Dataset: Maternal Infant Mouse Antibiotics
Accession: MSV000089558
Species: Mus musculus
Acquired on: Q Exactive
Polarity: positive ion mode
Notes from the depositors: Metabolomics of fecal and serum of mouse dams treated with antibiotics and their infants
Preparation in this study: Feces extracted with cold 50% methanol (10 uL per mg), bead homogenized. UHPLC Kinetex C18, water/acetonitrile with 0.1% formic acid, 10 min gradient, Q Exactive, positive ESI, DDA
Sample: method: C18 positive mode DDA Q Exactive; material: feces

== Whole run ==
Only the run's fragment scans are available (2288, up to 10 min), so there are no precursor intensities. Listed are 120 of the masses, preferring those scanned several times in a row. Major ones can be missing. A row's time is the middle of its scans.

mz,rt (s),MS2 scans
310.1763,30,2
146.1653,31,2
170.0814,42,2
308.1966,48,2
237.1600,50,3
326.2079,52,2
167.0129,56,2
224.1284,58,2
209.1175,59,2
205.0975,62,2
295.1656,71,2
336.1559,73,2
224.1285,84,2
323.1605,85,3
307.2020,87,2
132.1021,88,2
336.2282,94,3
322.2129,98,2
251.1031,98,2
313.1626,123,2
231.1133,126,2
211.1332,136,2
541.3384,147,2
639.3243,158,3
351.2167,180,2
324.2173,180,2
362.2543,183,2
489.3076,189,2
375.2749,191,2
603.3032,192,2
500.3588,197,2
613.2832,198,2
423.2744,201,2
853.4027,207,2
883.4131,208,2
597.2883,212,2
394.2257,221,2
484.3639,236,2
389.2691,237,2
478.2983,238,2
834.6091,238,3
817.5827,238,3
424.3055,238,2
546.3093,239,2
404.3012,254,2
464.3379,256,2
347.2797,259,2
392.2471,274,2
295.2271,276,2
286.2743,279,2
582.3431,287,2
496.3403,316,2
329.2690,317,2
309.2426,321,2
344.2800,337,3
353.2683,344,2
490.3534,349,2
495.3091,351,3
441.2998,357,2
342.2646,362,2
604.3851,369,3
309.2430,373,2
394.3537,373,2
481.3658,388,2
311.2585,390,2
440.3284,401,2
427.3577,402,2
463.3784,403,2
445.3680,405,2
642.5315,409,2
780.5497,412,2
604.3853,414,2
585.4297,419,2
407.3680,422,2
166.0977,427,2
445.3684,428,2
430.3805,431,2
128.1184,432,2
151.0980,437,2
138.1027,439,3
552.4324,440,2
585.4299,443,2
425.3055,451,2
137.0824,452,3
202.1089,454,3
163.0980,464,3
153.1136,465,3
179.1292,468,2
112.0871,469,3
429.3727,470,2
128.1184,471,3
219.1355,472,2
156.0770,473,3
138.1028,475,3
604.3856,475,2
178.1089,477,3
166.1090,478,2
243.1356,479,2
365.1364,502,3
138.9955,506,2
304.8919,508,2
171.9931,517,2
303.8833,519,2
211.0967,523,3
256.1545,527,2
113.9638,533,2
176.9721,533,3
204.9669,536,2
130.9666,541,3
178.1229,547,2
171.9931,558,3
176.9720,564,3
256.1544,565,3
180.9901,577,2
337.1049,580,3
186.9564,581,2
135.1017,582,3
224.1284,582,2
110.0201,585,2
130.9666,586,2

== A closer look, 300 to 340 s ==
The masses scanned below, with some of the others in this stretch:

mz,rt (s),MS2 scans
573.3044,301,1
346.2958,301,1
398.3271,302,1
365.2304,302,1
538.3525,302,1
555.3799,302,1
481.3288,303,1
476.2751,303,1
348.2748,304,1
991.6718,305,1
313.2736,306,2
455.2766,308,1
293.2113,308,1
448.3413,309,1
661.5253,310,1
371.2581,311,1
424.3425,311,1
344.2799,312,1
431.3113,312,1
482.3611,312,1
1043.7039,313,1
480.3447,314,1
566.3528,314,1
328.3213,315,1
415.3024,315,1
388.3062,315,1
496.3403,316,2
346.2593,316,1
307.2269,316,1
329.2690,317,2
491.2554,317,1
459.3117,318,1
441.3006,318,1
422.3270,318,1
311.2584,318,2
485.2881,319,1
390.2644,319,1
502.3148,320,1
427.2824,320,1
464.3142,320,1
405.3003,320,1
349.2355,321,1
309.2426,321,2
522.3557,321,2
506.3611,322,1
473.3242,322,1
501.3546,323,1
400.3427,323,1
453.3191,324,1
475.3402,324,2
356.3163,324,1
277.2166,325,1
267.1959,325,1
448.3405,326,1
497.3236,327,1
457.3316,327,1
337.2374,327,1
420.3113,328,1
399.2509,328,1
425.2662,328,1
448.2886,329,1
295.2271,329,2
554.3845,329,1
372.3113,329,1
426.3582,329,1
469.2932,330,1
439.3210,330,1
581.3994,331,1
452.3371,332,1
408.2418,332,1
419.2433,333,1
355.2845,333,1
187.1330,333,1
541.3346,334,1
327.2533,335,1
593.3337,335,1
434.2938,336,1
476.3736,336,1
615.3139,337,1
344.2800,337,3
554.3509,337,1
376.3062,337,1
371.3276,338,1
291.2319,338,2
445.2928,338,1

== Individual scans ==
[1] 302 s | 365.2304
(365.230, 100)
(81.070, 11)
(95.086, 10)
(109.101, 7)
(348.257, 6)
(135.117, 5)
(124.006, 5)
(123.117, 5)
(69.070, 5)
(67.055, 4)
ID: Tentative composition C19H34NaO5+. A better scan would help confirm this.
Annotated peaks: m/z 67.055 C5H7+; m/z 69.070 C5H9+; m/z 81.070 C6H9+; m/z 95.086 C7H11+; m/z 109.101 C8H13+; m/z 123.117 C9H15+; m/z 365.230 C19H34NaO5+ precursor

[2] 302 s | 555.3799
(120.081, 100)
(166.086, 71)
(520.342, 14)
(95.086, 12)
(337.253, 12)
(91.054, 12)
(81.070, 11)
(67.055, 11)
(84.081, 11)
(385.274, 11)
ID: Ion C33H51N2O5+, likely [M+NH4]+ of C33H47NO5; structure open. Likely class: Steroids and steroid derivatives.
Annotated peaks: m/z 67.055 C5H7+; m/z 81.070 C6H9+; m/z 84.081 C5H10N+; m/z 91.054 C7H7+; m/z 95.086 C7H11+; m/z 120.081 C8H10N+; m/z 166.086 C9H12NO2+; m/z 337.253 C24H33O+; m/z 385.274 C25H37O3+; m/z 520.342 C33H46NO4+ loss of H2O + NH3
Ranked candidates for C33H47NO5 [M+NH4]+: CC(CCC(=O)NC(Cc1ccccc1)C(=O)O)C1CCC2C3C(O)CC4CC(=O)CCC4(C)C3CCC12C (in silico), p=0.11; CC(CCC(=O)NC(Cc1ccccc1)C(=O)O)C1CCC2C3CC(=O)C4CC(O)CCC4(C)C3CCC12C (in silico), p=0.03; none of these, p=0.86

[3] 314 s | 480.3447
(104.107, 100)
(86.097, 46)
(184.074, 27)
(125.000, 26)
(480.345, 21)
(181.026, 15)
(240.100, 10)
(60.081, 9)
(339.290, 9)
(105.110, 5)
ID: The ion is C24H51NO6P+. Likely class: Glycerophospholipids.
Annotated peaks: m/z 60.081 C3H10N+; m/z 86.097 C5H12N+; m/z 104.107 C5H14NO+; m/z 125.000 C2H6O4P+; m/z 181.026 C5H10O5P+; m/z 184.074 C5H15NO4P+; m/z 240.100 C8H19NO5P+; m/z 339.290 C21H39O3+; m/z 480.345 C24H51NO6P+ precursor

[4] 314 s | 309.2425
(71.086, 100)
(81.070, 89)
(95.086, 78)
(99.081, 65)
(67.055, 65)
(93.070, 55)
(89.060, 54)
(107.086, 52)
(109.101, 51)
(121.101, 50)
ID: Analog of FA 18:3;O; mass difference +14.0157, +CH2. 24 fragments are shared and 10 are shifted. Ion C19H33O3+, neutral C19H32O3. Most simply one more CH2 (methylated form or homolog), position undetermined. The link is tentative.
Annotated peaks: m/z 67.055 C5H7+; m/z 71.086 C5H11+; m/z 81.070 C6H9+; m/z 93.070 C7H9+; m/z 95.086 C7H11+; m/z 99.081 C6H11O+; m/z 107.086 C8H11+; m/z 109.101 C8H13+

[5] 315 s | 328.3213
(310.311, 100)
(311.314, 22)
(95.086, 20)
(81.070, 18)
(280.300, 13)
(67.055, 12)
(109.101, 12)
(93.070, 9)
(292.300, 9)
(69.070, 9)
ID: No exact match. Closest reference: SPB 17:1;O2 ([M+H]+ 286.2741), shifted by +42.0470 (+C3H6). 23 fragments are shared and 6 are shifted. Likely C20H41NO2, observed as [M+H]+. Treat the relationship as a lead only.
Annotated peaks: m/z 67.055 C5H7+; m/z 69.070 C5H9+; m/z 81.070 C6H9+; m/z 93.070 C7H9+; m/z 95.086 C7H11+; m/z 109.101 C8H13+; m/z 280.300 C19H38N+ loss of CH4O2; m/z 292.300 C20H38N+ loss of 2 H2O; m/z 310.311 C20H40NO+ loss of H2O

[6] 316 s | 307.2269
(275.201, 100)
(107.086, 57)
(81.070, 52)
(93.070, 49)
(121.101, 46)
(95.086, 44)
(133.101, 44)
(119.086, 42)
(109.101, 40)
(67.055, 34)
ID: The ion is C19H31O3+.
Annotated peaks: m/z 67.055 C5H7+; m/z 81.070 C6H9+; m/z 93.070 C7H9+; m/z 95.086 C7H11+; m/z 107.086 C8H11+; m/z 109.101 C8H13+; m/z 119.086 C9H11+; m/z 275.201 C18H27O2+ loss of CH4O

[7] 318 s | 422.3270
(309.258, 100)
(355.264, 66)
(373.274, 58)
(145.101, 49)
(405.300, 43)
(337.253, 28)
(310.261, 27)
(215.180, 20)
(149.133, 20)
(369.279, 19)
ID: The ion is C25H44NO4+. Likely class: Steroids and steroid derivatives.
Annotated peaks: m/z 145.101 C11H13+; m/z 149.133 C11H17+; m/z 215.180 C16H23+; m/z 309.258 C23H33+; m/z 337.253 C24H33O+; m/z 355.264 C24H35O2+; m/z 369.279 C25H37O2+ loss of 2 H2O + NH3; m/z 373.274 C24H37O3+; m/z 405.300 C25H41O4+ loss of NH3

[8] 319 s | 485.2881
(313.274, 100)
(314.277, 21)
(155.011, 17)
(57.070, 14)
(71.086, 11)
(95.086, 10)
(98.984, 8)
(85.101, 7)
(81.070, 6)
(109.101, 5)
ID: C22H45O9P, [M+H]+: LPG 16:0 or an isomer (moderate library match). Branching and the place of the chain on the backbone are not determined.
Annotated peaks: m/z 109.101 C8H13+; m/z 155.011 C3H8O5P+; m/z 313.274 C19H37O3+

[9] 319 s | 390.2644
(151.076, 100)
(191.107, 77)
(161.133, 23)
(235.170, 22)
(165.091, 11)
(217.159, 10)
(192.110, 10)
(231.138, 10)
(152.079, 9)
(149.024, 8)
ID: The ion is C23H36NO4+.
Annotated peaks: m/z 149.024 C8H5O3+; m/z 151.076 C9H11O2+; m/z 161.133 C12H17+; m/z 165.091 C10H13O2+; m/z 191.107 C12H15O2+; m/z 217.159 C15H21O+; m/z 231.138 C15H19O2+; m/z 235.170 C15H23O2+

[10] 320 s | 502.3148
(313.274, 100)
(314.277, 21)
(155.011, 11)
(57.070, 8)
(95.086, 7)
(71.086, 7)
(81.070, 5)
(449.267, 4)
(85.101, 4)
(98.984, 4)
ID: Elutes with scan 8, and together they fit one molecule, C22H45O9P, as [M+H]+ there and [M+NH4]+ here. Probably LPG 16:0, C22H45O9P, as [M+NH4]+.
Annotated peaks: m/z 57.070 C4H9+; m/z 71.086 C5H11+; m/z 81.070 C6H9+; m/z 85.101 C6H13+; m/z 95.086 C7H11+; m/z 98.984 H4O4P+; m/z 155.011 C3H8O5P+; m/z 313.274 C19H37O3+; m/z 449.267 C22H42O7P+ loss of 2 H2O + NH3

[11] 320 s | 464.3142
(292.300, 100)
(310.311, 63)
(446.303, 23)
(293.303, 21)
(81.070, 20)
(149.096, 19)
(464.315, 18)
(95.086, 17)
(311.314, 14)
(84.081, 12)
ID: Level 3: C23H46NO6P | [M+H]+ | LPE O-18:2 or isomer. The chain is known only by its carbons and double bonds.
Annotated peaks: m/z 81.070 C6H9+; m/z 84.081 C5H10N+; m/z 95.086 C7H11+; m/z 292.300 C20H38N+; m/z 310.311 C20H40NO+; m/z 464.315 C23H47NO6P+ precursor

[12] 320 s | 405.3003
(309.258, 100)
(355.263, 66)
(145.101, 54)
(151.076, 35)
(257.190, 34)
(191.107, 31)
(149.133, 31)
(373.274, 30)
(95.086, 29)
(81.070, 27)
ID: Level 3: C25H40O4 | [M+H]+ | methyl (3alpha)-3-hydroxy-12-oxocholan-24-oate or isomer | COC(=O)CCC(C)C1CCC2C3CCC4CC(O)CCC4(C)C3CC(=O)C12C. Compound class: Lipids and lipid-like molecules / Steroids and steroid derivatives.
Annotated peaks: m/z 81.070 C6H9+; m/z 95.086 C7H11+; m/z 145.101 C11H13+; m/z 149.133 C11H17+; m/z 309.258 C23H33+; m/z 355.263 C24H35O2+; m/z 373.274 C24H37O3+ loss of CH4O

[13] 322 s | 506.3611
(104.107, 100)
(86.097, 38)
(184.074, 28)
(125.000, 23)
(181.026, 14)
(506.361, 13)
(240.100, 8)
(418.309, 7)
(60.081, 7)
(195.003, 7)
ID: Ion C26H53NO6P+, likely [M+H]+ of C26H52NO6P; structure open. Likely class: Glycerophospholipids.
Annotated peaks: m/z 60.081 C3H10N+; m/z 86.097 C5H12N+; m/z 104.107 C5H14NO+; m/z 125.000 C2H6O4P+; m/z 181.026 C5H10O5P+; m/z 184.074 C5H15NO4P+; m/z 240.100 C8H19NO5P+; m/z 418.309 C22H45NO4P+ loss of C4H8O2; m/z 506.361 C26H53NO6P+ precursor

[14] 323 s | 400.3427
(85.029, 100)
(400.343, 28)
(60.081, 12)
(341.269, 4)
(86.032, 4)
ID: The ion is C23H46NO4+. Likely class: Fatty Acyls.
Annotated peaks: m/z 60.081 C3H10N+; m/z 85.029 C4H5O2+; m/z 341.269 C20H37O4+ loss of C3H9N; m/z 400.343 C23H46NO4+ precursor

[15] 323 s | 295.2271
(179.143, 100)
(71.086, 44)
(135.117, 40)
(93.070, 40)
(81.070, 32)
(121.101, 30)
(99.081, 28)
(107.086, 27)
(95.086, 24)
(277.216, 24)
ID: FA 18:3;O, C18H30O3, [M+H]+ (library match). The places of the oxygens and of any double bond are not determined. Class: fatty acid.
Annotated peaks: m/z 71.086 C5H11+; m/z 81.070 C6H9+; m/z 93.070 C7H9+; m/z 95.086 C7H11+; m/z 99.081 C6H11O+; m/z 107.086 C8H11+; m/z 179.143 C12H19O+; m/z 277.216 C18H29O2+ loss of H2O

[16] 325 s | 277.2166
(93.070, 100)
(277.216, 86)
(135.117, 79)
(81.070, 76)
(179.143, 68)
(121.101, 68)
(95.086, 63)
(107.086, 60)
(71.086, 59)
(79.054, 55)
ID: Comes out with scan 15, and together they fit one molecule, C18H30O3, as [M+H]+ there and [M+H-H2O]+ here. The ion is then C18H29O2+.
Annotated peaks: m/z 71.086 C5H11+; m/z 79.054 C6H7+; m/z 81.070 C6H9+; m/z 93.070 C7H9+; m/z 95.086 C7H11+; m/z 107.086 C8H11+; m/z 179.143 C12H19O+ loss of C6H10O; m/z 277.216 C18H29O2+ precursor

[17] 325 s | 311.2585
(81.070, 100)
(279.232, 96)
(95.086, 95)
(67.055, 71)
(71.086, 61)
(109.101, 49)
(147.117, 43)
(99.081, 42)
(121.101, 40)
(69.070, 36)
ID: The ion is C19H35O3+. Likely class: Fatty Acyls.
Annotated peaks: m/z 67.055 C5H7+; m/z 69.070 C5H9+; m/z 71.086 C5H11+; m/z 81.070 C6H9+; m/z 95.086 C7H11+; m/z 99.081 C6H11O+; m/z 109.101 C8H13+; m/z 147.117 C11H15+; m/z 279.232 C18H31O2+ loss of CH4O

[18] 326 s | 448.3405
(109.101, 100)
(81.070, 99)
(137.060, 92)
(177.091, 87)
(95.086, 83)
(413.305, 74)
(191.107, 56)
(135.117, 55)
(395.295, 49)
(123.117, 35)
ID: The ion is C25H47NNaO4+. This ion alone may not settle the call.
Annotated peaks: m/z 81.070 C6H9+; m/z 95.086 C7H11+; m/z 109.101 C8H13+; m/z 123.117 C9H15+; m/z 137.060 C8H9O2+; m/z 177.091 C11H13O2+; m/z 191.107 C12H15O2+

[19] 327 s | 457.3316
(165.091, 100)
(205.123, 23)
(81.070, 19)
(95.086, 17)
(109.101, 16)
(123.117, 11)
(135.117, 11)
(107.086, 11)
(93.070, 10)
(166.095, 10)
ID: The ion is C29H45O4+. Likely class: Prenol lipids.
Annotated peaks: m/z 81.070 C6H9+; m/z 93.070 C7H9+; m/z 95.086 C7H11+; m/z 107.086 C8H11+; m/z 109.101 C8H13+; m/z 123.117 C9H15+; m/z 165.091 C10H13O2+; m/z 205.123 C13H17O2+

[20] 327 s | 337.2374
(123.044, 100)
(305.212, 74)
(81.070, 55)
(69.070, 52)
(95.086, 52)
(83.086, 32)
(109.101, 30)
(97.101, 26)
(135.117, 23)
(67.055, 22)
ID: Ion C20H33O4+, likely [M+H]+ of C20H32O4; structure open.
Annotated peaks: m/z 67.055 C5H7+; m/z 69.070 C5H9+; m/z 81.070 C6H9+; m/z 83.086 C6H11+; m/z 95.086 C7H11+; m/z 97.101 C7H13+; m/z 109.101 C8H13+; m/z 123.044 C7H7O2+; m/z 305.212 C19H29O3+ loss of CH4O
Ranked candidates for C20H32O4 [M+H]+: COC(=O)CCCCCCCCCCCCc1cc(O)cc(O)c1 (in silico), p=0.12; none of these, p=0.88

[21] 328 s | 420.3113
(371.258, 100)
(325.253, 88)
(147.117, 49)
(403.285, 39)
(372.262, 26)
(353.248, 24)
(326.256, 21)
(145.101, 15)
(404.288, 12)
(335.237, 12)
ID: The ion is C25H42NO4+. Likely class: Steroids and steroid derivatives.
Annotated peaks: m/z 145.101 C11H13+; m/z 147.117 C11H15+; m/z 325.253 C23H33O+; m/z 335.237 C24H31O+; m/z 353.248 C24H33O2+; m/z 371.258 C24H35O3+; m/z 403.285 C25H39O4+ loss of NH3

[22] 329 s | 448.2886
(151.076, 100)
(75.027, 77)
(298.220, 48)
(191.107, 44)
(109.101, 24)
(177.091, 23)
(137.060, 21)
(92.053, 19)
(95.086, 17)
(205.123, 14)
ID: The ion is C26H42NO3S+.
Annotated peaks: m/z 75.027 C3H7S+; m/z 92.053 C3H10NS+; m/z 95.086 C7H11+; m/z 109.101 C8H13+; m/z 137.060 C8H9O2+; m/z 151.076 C9H11O2+; m/z 177.091 C11H13O2+; m/z 191.107 C12H15O2+; m/z 205.123 C13H17O2+; m/z 298.220 C17H32NOS+

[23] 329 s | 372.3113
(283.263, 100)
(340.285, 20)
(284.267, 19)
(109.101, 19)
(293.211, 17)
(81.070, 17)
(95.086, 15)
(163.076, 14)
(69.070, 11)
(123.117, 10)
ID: The ion is C21H42NO4+.
Annotated peaks: m/z 69.070 C5H9+; m/z 81.070 C6H9+; m/z 95.086 C7H11+; m/z 109.101 C8H13+; m/z 123.117 C9H15+; m/z 163.076 C10H11O2+; m/z 283.263 C18H35O2+ loss of C3H7NO2; m/z 340.285 C20H38NO3+ loss of CH4O

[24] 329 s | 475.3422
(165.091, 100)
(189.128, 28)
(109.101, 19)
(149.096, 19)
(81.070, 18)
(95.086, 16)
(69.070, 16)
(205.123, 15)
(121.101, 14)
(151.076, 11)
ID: The ion is C29H47O5+. Likely class: Prenol lipids.
Annotated peaks: m/z 69.070 C5H9+; m/z 81.070 C6H9+; m/z 95.086 C7H11+; m/z 109.101 C8H13+; m/z 149.096 C10H13O+; m/z 151.076 C9H11O2+; m/z 165.091 C10H13O2+; m/z 189.128 C13H17O+; m/z 205.123 C13H17O2+

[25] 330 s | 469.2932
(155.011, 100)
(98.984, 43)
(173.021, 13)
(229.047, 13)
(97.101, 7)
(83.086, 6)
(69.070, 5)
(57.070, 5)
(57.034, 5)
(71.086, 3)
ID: [M+H]+ of LPG O-16:1, C22H45O8P.
Annotated peaks: m/z 57.034 C3H5O+; m/z 57.070 C4H9+; m/z 69.070 C5H9+; m/z 83.086 C6H11+; m/z 97.101 C7H13+; m/z 98.984 H4O4P+; m/z 155.011 C3H8O5P+; m/z 173.021 C3H10O6P+; m/z 229.047 C6H14O7P+

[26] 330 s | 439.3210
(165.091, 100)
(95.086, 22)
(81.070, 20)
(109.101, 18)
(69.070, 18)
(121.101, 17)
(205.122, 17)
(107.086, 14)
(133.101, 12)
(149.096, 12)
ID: The ion is C29H43O3+.
Annotated peaks: m/z 69.070 C5H9+; m/z 81.070 C6H9+; m/z 95.086 C7H11+; m/z 107.086 C8H11+; m/z 109.101 C8H13+; m/z 149.096 C10H13O+; m/z 165.091 C10H13O2+; m/z 205.122 C13H17O2+

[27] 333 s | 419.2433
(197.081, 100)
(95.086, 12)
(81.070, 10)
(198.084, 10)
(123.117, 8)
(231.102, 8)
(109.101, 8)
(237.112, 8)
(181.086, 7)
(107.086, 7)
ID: The ion is C24H35O6+. Likely class: Prenol lipids.
Annotated peaks: m/z 81.070 C6H9+; m/z 95.086 C7H11+; m/z 107.086 C8H11+; m/z 109.101 C8H13+; m/z 123.117 C9H15+; m/z 181.086 C10H13O3+; m/z 197.081 C10H13O4+; m/z 231.102 C14H15O3+; m/z 237.112 C13H17O4+

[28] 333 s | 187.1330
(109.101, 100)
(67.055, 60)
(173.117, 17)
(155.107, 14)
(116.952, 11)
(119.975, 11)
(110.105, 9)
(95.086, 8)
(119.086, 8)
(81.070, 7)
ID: Ion C10H19O3+, likely [M+H]+ of C10H18O3; structure open.
Annotated peaks: m/z 67.055 C5H7+; m/z 81.070 C6H9+; m/z 95.086 C7H11+ loss of C3H8O3; m/z 109.101 C8H13+ loss of C2H6O3; m/z 119.086 C9H11+; m/z 155.107 C9H15O2+ loss of CH4O; m/z 173.117 C9H17O3+ loss of CH2
Ranked candidates for C10H18O3 [M+H]+: Methyl 9-oxononanoate, COC(=O)CCCCCCCC=O, p=0.23; none of these, p=0.77

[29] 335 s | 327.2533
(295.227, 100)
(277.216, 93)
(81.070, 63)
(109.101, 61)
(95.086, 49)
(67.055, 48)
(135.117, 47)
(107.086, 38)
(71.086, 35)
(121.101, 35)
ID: Ion C19H35O4+, likely [M+H]+ of C19H34O4; structure open.
Annotated peaks: m/z 67.055 C5H7+; m/z 71.086 C5H11+; m/z 81.070 C6H9+; m/z 95.086 C7H11+; m/z 107.086 C8H11+; m/z 109.101 C8H13+; m/z 277.216 C18H29O2+; m/z 295.227 C18H31O3+ loss of CH4O

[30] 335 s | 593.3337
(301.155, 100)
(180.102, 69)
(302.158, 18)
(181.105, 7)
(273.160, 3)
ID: The ion is C33H45N4O6+. Likely class: Tetrapyrroles and derivatives.
Annotated peaks: m/z 180.102 C10H14NO2+; m/z 301.155 C17H21N2O3+

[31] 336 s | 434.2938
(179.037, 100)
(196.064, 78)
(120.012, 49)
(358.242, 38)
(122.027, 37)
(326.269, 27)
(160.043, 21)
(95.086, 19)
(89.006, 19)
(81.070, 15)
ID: The ion is C22H44NO5S+. Likely class: Carboxylic acids and derivatives.
Annotated peaks: m/z 81.070 C6H9+; m/z 89.006 C3H5OS+; m/z 95.086 C7H11+; m/z 120.012 C3H6NO2S+; m/z 122.027 C3H8NO2S+; m/z 160.043 C6H10NO2S+; m/z 179.037 C6H11O4S+; m/z 196.064 C6H14NO4S+; m/z 326.269 C19H36NO3+; m/z 358.242 C19H36NO3S+ loss of C3H8O2

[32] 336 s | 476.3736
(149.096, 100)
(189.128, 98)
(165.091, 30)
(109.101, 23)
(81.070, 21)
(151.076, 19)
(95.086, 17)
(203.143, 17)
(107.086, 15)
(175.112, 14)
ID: The ion is C29H50NO4+. Likely class: Prenol lipids.
Annotated peaks: m/z 81.070 C6H9+; m/z 95.086 C7H11+; m/z 107.086 C8H11+; m/z 109.101 C8H13+; m/z 149.096 C10H13O+; m/z 151.076 C9H11O2+; m/z 165.091 C10H13O2+; m/z 175.112 C12H15O+; m/z 189.128 C13H17O+; m/z 203.143 C14H19O+

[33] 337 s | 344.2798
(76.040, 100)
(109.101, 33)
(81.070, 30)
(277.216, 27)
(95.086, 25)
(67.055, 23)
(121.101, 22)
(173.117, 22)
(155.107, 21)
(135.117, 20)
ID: Appears at about the same time as scan 29, and together they fit one molecule, C19H34O4, as [M+H]+ there and [M+NH4]+ here. That would make the ion C19H38NO4+.
Annotated peaks: m/z 67.055 C5H7+; m/z 76.040 C2H6NO2+; m/z 81.070 C6H9+; m/z 95.086 C7H11+; m/z 109.101 C8H13+; m/z 155.107 C9H15O2+; m/z 173.117 C9H17O3+; m/z 277.216 C18H29O2+

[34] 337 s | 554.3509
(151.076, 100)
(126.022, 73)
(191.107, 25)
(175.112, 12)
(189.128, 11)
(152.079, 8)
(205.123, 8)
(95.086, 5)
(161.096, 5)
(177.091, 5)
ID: The ion is C30H52NO6S+. Likely class: Prenol lipids.
Annotated peaks: m/z 95.086 C7H11+; m/z 126.022 C2H8NO3S+; m/z 151.076 C9H11O2+; m/z 161.096 C11H13O+; m/z 175.112 C12H15O+; m/z 177.091 C11H13O2+; m/z 189.128 C13H17O+; m/z 191.107 C12H15O2+; m/z 205.123 C13H17O2+

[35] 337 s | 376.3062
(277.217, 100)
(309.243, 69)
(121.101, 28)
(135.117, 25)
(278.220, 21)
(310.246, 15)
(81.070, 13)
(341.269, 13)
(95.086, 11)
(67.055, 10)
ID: Ion C20H42NO5+, likely [M+NH4]+ of C20H38O5; structure open.
Annotated peaks: m/z 67.055 C5H7+; m/z 81.070 C6H9+; m/z 95.086 C7H11+; m/z 277.217 C18H29O2+; m/z 309.243 C19H33O3+; m/z 341.269 C20H37O4+ loss of H2O + NH3

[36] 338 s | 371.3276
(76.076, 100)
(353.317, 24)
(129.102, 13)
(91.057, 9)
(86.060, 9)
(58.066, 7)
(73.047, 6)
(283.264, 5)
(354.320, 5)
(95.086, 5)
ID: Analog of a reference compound (CCCCCCCCCCCCCCCC(=O)NCC(C)O); mass difference +57.0215, +C2H3NO. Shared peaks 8, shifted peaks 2. Formula C21H42N2O3, [M+H]+. The formula is firmer than the structure.
Annotated peaks: m/z 76.076 C3H10NO+; m/z 95.086 C7H11+; m/z 353.317 C21H41N2O2+ loss of H2O

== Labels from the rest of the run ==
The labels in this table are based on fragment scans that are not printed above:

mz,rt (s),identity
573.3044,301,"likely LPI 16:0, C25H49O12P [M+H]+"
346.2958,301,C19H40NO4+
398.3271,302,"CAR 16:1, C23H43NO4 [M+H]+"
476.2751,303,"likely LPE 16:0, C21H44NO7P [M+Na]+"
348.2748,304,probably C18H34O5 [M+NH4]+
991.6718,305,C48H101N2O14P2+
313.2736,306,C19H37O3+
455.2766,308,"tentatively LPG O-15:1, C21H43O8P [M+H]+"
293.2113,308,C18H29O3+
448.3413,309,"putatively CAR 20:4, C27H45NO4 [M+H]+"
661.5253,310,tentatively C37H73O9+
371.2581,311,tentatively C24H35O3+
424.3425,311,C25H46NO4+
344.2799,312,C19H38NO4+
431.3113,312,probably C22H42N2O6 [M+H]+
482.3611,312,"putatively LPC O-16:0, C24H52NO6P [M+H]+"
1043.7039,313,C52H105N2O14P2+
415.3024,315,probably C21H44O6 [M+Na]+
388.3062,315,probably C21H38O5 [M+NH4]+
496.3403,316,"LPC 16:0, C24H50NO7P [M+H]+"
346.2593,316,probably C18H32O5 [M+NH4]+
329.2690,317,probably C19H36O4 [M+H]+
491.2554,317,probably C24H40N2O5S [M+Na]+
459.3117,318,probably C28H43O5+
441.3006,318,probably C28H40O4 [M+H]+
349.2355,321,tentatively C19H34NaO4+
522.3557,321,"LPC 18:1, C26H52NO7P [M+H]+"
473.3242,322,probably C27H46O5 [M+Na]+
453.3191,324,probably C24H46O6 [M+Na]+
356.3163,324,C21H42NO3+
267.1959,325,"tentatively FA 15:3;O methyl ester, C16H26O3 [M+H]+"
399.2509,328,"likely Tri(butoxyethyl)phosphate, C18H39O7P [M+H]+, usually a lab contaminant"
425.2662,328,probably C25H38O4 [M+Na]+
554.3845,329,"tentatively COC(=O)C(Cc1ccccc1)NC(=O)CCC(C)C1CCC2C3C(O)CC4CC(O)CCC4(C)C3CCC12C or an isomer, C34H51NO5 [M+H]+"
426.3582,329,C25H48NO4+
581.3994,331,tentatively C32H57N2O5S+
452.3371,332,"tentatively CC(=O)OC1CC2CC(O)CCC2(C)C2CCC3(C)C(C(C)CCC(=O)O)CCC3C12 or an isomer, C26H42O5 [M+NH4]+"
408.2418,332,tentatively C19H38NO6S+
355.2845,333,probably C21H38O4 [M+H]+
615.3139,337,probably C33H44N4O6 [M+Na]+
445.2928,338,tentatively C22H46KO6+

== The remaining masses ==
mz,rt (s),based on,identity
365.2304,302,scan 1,tentatively C19H34NaO5+
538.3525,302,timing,probably [M+H]+ of the molecule that gives 555.3799 (C33H47NO5)
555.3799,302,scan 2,probably C33H47NO5 [M+NH4]+
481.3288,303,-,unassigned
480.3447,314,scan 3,C24H51NO6P+
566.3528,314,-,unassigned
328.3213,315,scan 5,probably C20H41NO2 [M+H]+
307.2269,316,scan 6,C19H31O3+
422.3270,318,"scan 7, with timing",probably [M+NH4]+ of the molecule that gives 405.3003 (C25H40O4)
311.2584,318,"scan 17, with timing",probably [M+H-H2O]+ of the molecule that gives 329.2690 (C19H36O4)
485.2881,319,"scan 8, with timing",probably [M+H]+ of the molecule that gives 502.3148 (likely LPG 16:0)
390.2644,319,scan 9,C23H36NO4+
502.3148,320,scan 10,"likely LPG 16:0, C22H45O9P [M+NH4]+"
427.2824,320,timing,probably [M+Na]+ of the molecule that gives 405.3003 (C25H40O4)
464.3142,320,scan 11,"tentatively LPE O-18:2 or an isomer, C23H46NO6P [M+H]+"
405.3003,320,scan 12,"tentatively methyl (3alpha)-3-hydroxy-12-oxocholan-24-oate or an isomer, C25H40O4 [M+H]+"
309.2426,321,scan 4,C19H33O3+
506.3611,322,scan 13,probably C26H52NO6P [M+H]+
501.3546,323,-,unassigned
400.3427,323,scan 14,C23H46NO4+
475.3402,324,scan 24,C29H47O5+
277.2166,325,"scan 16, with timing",probably [M+H-H2O]+ of the molecule that gives 295.2271 (putatively FA 18:3;O)
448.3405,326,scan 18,probably C25H47NNaO4+
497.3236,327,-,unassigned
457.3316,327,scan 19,C29H45O4+
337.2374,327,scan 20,probably C20H32O4 [M+H]+
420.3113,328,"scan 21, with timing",probably [M+NH4]+ of the molecule that gives 425.2662 (C25H38O4)
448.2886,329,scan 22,C26H42NO3S+
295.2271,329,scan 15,"putatively FA 18:3;O, C18H30O3 [M+H]+"
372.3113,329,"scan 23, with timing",probably [M+NH4]+ of the molecule that gives 355.2845 (C21H38O4)
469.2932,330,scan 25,"LPG O-16:1, C22H45O8P [M+H]+"
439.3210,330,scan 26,C29H43O3+
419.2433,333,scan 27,C24H35O6+
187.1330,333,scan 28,probably C10H18O3 [M+H]+
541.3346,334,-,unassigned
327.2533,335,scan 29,probably C19H34O4 [M+H]+
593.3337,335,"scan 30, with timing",probably [M+H]+ of the molecule that gives 615.3139 (C33H44N4O6)
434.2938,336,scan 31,C22H44NO5S+
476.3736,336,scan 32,C29H50NO4+
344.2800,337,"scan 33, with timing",probably [M+NH4]+ of the molecule that gives 327.2533 (C19H34O4)
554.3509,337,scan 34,C30H52NO6S+
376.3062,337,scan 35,probably C20H38O5 [M+NH4]+
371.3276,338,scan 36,probably C21H42N2O3 [M+H]+
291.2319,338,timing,probably [M+H-2H2O]+ of the molecule that gives 327.2533 (C19H34O4)

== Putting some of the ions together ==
- At 302 s, 2 masses probably come from one molecule, C33H47NO5: 555.3799 [M+NH4]+ and 538.3525 [M+H]+.
- At 317 s, 2 masses probably come from one molecule, C19H36O4: 329.2690 [M+H]+ and 311.2584 [M+H-H2O]+.
- At 320 s, 2 masses probably come from one molecule, likely LPG 16:0 (C22H45O9P): 502.3148 [M+NH4]+ and 485.2881 [M+H]+.
- At 320 s, 3 masses probably come from one molecule, tentatively methyl (3alpha)-3-hydroxy-12-oxocholan-24-oate or an isomer (C25H40O4): 405.3003 [M+H]+, 427.2824 [M+Na]+ and 422.3270 [M+NH4]+.
- At 328 s, 2 masses probably come from one molecule, C25H38O4: 425.2662 [M+Na]+ and 420.3113 [M+NH4]+.
- At 329 s, 2 masses probably come from one molecule, putatively FA 18:3;O (C18H30O3): 295.2271 [M+H]+ and 277.2166 [M+H-H2O]+.
- At 333 s, 2 masses probably come from one molecule, C21H38O4: 355.2845 [M+H]+ and 372.3113 [M+NH4]+.
- At 335 s, 3 masses probably come from one molecule, C19H34O4: 327.2533 [M+H]+, 344.2800 [M+NH4]+ and 291.2319 [M+H-2H2O]+.
- At 337 s, 2 masses probably come from one molecule, C33H44N4O6: 615.3139 [M+Na]+ and 593.3337 [M+H]+.